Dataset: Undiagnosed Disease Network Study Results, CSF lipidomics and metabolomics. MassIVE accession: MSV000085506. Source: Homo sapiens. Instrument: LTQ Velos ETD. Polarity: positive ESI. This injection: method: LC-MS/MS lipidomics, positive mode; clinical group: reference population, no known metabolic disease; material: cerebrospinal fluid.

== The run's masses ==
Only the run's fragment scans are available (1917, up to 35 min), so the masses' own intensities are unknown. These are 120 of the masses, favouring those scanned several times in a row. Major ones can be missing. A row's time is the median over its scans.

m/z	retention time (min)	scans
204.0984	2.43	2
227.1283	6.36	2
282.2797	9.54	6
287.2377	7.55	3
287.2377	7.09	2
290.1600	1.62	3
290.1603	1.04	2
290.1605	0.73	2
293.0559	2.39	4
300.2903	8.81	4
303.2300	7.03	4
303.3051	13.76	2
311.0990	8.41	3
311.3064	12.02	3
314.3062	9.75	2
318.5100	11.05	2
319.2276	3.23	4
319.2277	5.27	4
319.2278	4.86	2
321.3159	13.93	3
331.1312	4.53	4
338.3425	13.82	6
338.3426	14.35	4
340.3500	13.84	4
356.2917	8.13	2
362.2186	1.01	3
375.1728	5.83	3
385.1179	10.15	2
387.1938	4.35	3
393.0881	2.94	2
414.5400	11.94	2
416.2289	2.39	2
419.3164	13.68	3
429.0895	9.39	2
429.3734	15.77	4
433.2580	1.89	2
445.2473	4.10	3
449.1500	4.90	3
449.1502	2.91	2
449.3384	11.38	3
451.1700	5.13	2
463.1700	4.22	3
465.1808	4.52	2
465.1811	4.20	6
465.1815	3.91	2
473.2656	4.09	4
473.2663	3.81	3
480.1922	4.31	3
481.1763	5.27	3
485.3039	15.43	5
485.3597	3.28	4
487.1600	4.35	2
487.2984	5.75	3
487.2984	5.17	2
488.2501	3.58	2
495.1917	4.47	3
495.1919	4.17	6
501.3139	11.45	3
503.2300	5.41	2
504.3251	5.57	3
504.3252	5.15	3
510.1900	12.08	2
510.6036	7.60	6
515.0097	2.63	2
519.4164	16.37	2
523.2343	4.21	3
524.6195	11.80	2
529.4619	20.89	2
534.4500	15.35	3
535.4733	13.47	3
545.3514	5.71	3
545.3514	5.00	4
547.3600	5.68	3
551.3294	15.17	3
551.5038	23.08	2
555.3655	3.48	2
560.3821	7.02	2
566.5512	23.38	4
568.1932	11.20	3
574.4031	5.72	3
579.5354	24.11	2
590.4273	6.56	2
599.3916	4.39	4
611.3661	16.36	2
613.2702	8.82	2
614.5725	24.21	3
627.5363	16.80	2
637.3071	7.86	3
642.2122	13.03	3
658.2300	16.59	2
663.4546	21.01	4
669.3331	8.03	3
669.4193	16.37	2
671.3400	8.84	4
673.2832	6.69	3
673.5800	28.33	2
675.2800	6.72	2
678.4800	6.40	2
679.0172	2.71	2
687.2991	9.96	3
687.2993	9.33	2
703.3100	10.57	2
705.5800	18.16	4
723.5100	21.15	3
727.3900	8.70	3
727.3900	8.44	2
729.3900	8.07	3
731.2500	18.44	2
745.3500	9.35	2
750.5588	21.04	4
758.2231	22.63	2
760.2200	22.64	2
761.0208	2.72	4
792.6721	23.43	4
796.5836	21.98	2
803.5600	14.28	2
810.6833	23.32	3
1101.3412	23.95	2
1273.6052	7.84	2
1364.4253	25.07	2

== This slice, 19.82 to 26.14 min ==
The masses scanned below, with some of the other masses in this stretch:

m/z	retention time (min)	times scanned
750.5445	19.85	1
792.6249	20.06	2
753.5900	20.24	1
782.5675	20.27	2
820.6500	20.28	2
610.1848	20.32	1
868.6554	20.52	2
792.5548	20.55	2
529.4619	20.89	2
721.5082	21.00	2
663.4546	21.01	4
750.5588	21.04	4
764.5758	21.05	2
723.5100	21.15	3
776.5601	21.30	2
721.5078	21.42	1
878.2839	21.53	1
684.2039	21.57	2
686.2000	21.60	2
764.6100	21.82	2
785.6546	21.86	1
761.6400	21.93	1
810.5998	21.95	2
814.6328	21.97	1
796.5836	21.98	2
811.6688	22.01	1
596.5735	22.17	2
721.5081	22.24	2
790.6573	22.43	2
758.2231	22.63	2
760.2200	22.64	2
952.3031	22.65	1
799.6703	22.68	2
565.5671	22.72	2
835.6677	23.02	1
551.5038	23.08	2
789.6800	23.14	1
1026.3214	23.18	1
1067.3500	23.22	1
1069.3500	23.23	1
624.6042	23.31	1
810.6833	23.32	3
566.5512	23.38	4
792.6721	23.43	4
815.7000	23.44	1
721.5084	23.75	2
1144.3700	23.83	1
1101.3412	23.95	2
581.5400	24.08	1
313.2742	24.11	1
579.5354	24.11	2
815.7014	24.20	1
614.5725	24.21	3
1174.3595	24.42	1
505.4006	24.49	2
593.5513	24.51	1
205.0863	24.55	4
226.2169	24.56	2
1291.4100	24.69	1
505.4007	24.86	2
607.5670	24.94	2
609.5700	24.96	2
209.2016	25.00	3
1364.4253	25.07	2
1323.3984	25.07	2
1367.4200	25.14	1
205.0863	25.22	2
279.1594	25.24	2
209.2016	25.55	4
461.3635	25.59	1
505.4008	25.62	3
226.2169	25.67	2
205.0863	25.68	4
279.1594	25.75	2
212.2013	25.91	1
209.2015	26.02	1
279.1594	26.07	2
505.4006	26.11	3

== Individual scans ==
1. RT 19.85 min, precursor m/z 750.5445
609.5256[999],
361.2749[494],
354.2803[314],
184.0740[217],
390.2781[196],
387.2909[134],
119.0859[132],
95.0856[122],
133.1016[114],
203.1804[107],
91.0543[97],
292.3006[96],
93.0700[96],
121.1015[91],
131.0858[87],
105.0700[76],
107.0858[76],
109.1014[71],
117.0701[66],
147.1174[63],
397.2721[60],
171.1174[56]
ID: Composition C43H77NO7P+; not identified further. Estimated probability 0.99. Class: Glycerophospholipids.
Assigned peaks: 91.0543 C7H7+ | 93.0700 C7H9+ | 95.0856 C7H11+ | 105.0700 C8H9+ | 107.0858 C8H11+ | 109.1014 C8H13+ | 117.0701 C9H9+ | 119.0859 C9H11+ | 121.1015 C9H13+ | 131.0858 C10H11+ | 133.1016 C10H13+ | 147.1174 C11H15+ | 171.1174 C13H15+ | 184.0740 C5H15NO4P+ | 203.1804 C15H23+ | 292.3006 C20H38N+ | 354.2803 C24H36NO+ | 361.2749 C23H37O3+ | 387.2909 C25H39O3+ | 390.2781 C20H41NO4P+ | 397.2721 C19H42O6P+ | 609.5256 C41H69O3+

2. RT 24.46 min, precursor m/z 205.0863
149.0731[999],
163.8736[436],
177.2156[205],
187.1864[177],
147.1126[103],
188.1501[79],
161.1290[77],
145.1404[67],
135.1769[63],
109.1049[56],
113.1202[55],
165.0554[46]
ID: Best ion formula, uncertain: C12H13O3+. A better scan would help confirm this. Some main peaks are unassigned, so the spectrum may be mixed.

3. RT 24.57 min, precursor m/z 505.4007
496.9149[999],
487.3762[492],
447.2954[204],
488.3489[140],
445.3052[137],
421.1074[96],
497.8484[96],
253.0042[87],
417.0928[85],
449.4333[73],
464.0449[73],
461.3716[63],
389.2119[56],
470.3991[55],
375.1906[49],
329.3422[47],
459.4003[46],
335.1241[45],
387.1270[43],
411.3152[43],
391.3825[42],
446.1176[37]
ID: Best ion formula, uncertain: C30H53N2O4+. A better scan would help confirm this.

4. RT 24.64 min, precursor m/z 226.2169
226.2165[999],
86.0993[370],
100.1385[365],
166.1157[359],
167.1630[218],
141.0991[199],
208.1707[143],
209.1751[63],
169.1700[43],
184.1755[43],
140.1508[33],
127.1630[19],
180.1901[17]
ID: Best ion formula, uncertain: C14H28NO+. A better scan would help confirm this. Some main peaks are unassigned, so the spectrum may be mixed.

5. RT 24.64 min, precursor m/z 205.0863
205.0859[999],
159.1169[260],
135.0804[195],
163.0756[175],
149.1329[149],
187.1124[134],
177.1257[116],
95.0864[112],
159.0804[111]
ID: Best ion formula, uncertain: C12H13O3+.

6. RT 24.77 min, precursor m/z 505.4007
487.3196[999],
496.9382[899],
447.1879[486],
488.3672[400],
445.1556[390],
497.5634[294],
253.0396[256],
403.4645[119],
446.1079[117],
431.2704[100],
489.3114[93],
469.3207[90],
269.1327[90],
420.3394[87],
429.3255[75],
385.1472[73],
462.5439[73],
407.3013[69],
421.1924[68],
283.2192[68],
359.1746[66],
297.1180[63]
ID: Best ion formula, uncertain: C30H53N2O4+. A better scan would help confirm this.

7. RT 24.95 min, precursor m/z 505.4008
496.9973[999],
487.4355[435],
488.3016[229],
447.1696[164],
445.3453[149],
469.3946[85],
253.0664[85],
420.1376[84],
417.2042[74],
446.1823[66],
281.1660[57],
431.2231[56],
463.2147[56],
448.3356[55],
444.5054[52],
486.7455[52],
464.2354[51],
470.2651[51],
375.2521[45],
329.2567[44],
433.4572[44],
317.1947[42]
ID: Best ion formula, uncertain: C30H53N2O4+. A better scan would help confirm this.

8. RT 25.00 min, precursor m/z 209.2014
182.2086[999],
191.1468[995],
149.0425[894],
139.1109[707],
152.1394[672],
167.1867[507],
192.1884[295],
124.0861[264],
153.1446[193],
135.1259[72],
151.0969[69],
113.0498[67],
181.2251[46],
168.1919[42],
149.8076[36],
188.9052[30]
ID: Composition C13H25N2+; not identified further. A better scan would help confirm this.

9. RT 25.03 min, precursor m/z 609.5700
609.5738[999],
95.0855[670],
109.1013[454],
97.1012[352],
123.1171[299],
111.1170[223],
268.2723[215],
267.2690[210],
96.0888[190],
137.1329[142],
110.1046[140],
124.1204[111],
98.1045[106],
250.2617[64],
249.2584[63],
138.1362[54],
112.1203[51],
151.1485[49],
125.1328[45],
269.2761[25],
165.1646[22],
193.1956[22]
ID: Small ions: 151.1485 C11H19+, 137.1329 C10H17+, 125.1328 C9H17+, 123.1171 C9H15+, 111.1170 C8H15+, 109.1013 C8H13+, 97.1012 C7H13+, 95.0855 C7H11+. No formula scored well. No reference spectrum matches.

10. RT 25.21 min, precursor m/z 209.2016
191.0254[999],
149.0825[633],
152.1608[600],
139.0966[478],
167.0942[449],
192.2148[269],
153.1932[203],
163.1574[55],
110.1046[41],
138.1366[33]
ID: Composition C13H25N2+; not identified further. A better scan would help confirm this.

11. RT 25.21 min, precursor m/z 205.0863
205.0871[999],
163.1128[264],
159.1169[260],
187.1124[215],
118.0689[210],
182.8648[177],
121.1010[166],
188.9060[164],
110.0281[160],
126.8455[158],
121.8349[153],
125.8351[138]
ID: Best ion formula, uncertain: C12H13O3+. A better scan would help confirm this.

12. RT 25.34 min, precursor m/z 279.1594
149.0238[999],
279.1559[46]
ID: C16H23O4+; most likely C16H22O4 as [M+H]+. No structure assigned. Estimated probability 0.84. Class: Benzene and substituted derivatives.
Candidates for C16H22O4 [M+H]+, with the chance of each: Octyl hydrogen phthalate, CCCCCCCCOC(=O)c1ccccc1C(=O)O (32%) | Dibutyl phthalate, CCCCOC(=O)c1ccccc1C(=O)OCCCC (7%) | Diisobutyl phthalate, CC(C)COC(=O)c1ccccc1C(=O)OCC(C)C (6%) | other (55%)
Assigned peaks: 149.0238 C8H5O3+

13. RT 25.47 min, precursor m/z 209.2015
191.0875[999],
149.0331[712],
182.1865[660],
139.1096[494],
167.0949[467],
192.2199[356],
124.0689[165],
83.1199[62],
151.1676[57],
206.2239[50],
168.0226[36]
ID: Composition C13H25N2+; not identified further. A better scan would help confirm this.

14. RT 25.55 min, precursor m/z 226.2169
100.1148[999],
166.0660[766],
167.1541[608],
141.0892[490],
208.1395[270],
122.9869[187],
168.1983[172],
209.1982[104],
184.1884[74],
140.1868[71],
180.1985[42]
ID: Best ion formula, uncertain: C14H28NO+. A better scan would help confirm this. Some main peaks are unassigned, so the spectrum may be mixed.

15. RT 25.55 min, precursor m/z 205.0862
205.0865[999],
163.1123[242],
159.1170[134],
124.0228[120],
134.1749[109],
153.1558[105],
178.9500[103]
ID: Best ion formula, uncertain: C12H13O3+. A better scan would help confirm this.

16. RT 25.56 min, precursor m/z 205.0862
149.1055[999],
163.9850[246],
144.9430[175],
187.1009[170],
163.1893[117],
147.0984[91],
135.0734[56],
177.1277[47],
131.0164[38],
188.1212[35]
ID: Best ion formula, uncertain: C12H13O3+. A better scan would help confirm this. Some main peaks are unassigned, so the spectrum may be mixed.

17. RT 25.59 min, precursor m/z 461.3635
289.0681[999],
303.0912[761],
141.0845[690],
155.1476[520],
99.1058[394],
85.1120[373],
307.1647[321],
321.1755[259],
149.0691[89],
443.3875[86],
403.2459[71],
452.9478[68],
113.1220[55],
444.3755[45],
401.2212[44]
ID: Composition C29H49O4+; not identified further. A better scan would help confirm this. Some main peaks are unassigned, so the spectrum may be mixed.

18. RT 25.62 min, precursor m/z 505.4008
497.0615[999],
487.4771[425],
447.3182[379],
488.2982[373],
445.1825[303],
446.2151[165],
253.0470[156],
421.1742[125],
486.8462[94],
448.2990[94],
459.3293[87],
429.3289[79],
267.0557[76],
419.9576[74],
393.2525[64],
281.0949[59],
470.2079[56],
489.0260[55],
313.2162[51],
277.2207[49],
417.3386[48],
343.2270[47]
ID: Best ion formula, uncertain: C30H53N2O4+. A better scan would help confirm this.

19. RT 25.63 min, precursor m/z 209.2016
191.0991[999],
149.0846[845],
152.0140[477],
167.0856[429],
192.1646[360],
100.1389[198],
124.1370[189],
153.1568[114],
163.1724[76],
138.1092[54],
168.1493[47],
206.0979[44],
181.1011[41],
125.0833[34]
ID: Composition C13H25N2+; not identified further. A better scan would help confirm this.

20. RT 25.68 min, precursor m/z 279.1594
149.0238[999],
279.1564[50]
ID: C16H23O4+; most likely C16H22O4 as [M+H]+. No structure assigned. Estimated probability 0.80. Class: Benzene and substituted derivatives. A better scan would help confirm this.
Candidates for C16H22O4 [M+H]+, with the chance of each: Octyl hydrogen phthalate, CCCCCCCCOC(=O)c1ccccc1C(=O)O (29%) | Diisobutyl phthalate, CC(C)COC(=O)c1ccccc1C(=O)OCC(C)C (5%) | Dibutyl phthalate, CCCCOC(=O)c1ccccc1C(=O)OCCCC (4%) | other (62%)
Assigned peaks: 149.0238 C8H5O3+ | 279.1564 precursor

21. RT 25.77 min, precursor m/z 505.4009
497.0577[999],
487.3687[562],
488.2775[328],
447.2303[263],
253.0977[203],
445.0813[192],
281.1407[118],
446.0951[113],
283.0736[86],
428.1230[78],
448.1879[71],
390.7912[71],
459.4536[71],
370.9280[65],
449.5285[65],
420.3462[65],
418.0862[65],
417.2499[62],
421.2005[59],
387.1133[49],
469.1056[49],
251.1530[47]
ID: Best ion formula, uncertain: C30H53N2O4+. A better scan would help confirm this.

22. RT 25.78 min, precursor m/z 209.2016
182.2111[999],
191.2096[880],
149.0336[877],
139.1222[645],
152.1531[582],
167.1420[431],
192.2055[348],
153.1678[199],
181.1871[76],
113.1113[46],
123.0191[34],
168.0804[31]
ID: Composition C13H25N2+; not identified further. A better scan would help confirm this.

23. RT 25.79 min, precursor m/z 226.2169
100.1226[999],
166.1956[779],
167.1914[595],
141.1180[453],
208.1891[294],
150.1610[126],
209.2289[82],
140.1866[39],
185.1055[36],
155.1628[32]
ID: Best ion formula, uncertain: C14H28NO+. A better scan would help confirm this. Some main peaks are unassigned, so the spectrum may be mixed.

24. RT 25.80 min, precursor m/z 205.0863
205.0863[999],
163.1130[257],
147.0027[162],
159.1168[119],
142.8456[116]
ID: Best ion formula, uncertain: C12H13O3+. A better scan would help confirm this.

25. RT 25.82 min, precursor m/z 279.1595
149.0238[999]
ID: C16H23O4+; most likely C16H22O4 as [M+H]+. No structure assigned. Estimated probability 0.84. Class: Benzene and substituted derivatives.
Candidates for C16H22O4 [M+H]+, with the chance of each: Dibutyl phthalate, CCCCOC(=O)c1ccccc1C(=O)OCCCC (34%) | Diisobutyl phthalate, CC(C)COC(=O)c1ccccc1C(=O)OCC(C)C (5%) | Octyl hydrogen phthalate, CCCCCCCCOC(=O)c1ccccc1C(=O)O (4%) | other (57%)
Assigned peaks: 149.0238 C8H5O3+

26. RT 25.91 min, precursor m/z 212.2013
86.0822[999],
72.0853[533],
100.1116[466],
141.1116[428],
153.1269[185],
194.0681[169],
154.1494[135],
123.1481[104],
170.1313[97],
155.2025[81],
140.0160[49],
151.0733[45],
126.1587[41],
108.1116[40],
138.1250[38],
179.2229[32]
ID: Best ion formula, uncertain: C13H26NO+. Some main peaks are unassigned, so the spectrum may be mixed.

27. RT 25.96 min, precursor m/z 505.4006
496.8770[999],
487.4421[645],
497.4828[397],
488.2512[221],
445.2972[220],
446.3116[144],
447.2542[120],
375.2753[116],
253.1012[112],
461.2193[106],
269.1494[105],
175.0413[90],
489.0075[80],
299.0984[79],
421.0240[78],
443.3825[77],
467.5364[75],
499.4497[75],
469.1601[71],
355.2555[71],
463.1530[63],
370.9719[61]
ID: Best ion formula, uncertain: C30H53N2O4+. A better scan would help confirm this.

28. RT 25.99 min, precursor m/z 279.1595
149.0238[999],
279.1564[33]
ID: C16H23O4+; most likely C16H22O4 as [M+H]+. No structure assigned. Estimated probability 0.84. Class: Benzene and substituted derivatives.
Candidates for C16H22O4 [M+H]+, with the chance of each: Dibutyl phthalate, CCCCOC(=O)c1ccccc1C(=O)OCCCC (34%) | Diisobutyl phthalate, CC(C)COC(=O)c1ccccc1C(=O)OCC(C)C (7%) | Octyl hydrogen phthalate, CCCCCCCCOC(=O)c1ccccc1C(=O)O (6%) | other (53%)
Assigned peaks: 149.0238 C8H5O3+ | 279.1564 precursor

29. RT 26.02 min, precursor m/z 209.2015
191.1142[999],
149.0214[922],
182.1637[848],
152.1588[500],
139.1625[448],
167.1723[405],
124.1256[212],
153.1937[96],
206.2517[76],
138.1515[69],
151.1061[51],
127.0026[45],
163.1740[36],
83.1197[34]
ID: Composition C13H25N2+; not identified further. A better scan would help confirm this.

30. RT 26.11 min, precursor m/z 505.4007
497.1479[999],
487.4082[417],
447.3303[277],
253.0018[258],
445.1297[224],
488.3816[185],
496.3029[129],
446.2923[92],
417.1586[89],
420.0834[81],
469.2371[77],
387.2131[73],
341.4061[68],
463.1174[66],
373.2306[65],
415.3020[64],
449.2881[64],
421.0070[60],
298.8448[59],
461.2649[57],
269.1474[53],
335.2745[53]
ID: Best ion formula, uncertain: C30H53N2O4+. A better scan would help confirm this.

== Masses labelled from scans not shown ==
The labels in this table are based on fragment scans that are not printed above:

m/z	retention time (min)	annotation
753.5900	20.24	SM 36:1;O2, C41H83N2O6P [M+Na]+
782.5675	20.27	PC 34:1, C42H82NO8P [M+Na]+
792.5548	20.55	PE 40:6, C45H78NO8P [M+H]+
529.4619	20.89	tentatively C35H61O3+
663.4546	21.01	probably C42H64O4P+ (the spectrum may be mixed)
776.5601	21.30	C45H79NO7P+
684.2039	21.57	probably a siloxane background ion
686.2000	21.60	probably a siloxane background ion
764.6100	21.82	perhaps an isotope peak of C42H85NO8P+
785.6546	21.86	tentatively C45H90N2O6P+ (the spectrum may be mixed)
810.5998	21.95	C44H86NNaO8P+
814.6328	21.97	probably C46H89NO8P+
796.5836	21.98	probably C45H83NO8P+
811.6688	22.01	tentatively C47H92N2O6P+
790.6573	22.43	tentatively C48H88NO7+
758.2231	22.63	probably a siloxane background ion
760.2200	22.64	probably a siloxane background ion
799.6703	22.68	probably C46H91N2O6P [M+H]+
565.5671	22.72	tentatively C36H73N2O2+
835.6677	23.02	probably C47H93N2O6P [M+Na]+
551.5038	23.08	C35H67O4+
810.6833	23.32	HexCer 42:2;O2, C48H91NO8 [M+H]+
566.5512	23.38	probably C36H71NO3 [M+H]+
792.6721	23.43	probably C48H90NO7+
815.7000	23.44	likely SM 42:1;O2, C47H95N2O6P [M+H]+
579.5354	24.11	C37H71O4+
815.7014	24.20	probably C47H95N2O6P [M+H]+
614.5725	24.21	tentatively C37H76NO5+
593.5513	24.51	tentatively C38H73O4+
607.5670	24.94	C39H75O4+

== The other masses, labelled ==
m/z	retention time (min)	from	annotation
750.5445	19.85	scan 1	C43H77NO7P+
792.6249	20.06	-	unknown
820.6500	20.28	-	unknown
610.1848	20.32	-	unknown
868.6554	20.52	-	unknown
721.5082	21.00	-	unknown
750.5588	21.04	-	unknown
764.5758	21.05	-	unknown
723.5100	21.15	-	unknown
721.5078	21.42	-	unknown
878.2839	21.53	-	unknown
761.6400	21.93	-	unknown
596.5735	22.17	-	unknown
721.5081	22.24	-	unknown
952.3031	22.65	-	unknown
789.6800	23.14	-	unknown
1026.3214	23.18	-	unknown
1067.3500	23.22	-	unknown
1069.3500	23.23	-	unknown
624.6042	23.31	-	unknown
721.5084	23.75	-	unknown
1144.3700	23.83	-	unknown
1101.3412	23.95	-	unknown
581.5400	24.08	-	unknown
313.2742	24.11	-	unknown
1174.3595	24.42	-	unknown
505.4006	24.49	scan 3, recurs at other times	tentatively C30H53N2O4+ (perhaps background, or a peak's tail)
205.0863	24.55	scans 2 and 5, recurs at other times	tentatively C12H13O3+ (the spectrum may be mixed) (perhaps background, or a peak's tail)
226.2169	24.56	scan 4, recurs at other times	tentatively C14H28NO+ (the spectrum may be mixed) (perhaps background, or a peak's tail)
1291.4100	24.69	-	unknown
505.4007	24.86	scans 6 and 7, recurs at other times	tentatively C30H53N2O4+ (perhaps background, or a peak's tail)
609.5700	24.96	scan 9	unknown
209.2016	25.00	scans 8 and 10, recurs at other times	probably C13H25N2+ (perhaps background, or a peak's tail)
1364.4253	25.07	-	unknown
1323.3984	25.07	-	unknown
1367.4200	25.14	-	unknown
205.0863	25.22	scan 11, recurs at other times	tentatively C12H13O3+ (perhaps background, or a peak's tail)
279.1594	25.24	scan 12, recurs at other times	probably C16H22O4 [M+H]+ (perhaps background, or a peak's tail)
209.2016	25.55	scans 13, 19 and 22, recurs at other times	probably C13H25N2+ (perhaps background, or a peak's tail)
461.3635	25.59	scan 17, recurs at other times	probably C29H49O4+ (the spectrum may be mixed) (perhaps background, or a peak's tail)
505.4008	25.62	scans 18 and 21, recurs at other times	tentatively C30H53N2O4+ (perhaps background, or a peak's tail)
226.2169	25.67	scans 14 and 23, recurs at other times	tentatively C14H28NO+ (the spectrum may be mixed) (perhaps background, or a peak's tail)
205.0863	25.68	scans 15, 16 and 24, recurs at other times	tentatively C12H13O3+ (perhaps background, or a peak's tail)
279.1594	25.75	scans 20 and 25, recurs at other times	probably C16H22O4 [M+H]+ (perhaps background, or a peak's tail)
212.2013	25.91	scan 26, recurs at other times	tentatively C13H26NO+ (the spectrum may be mixed) (perhaps background, or a peak's tail)
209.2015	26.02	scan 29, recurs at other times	probably C13H25N2+ (perhaps background, or a peak's tail)
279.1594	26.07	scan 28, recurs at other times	probably C16H22O4 [M+H]+ (perhaps background, or a peak's tail)
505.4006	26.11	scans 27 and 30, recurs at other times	tentatively C30H53N2O4+ (perhaps background, or a peak's tail)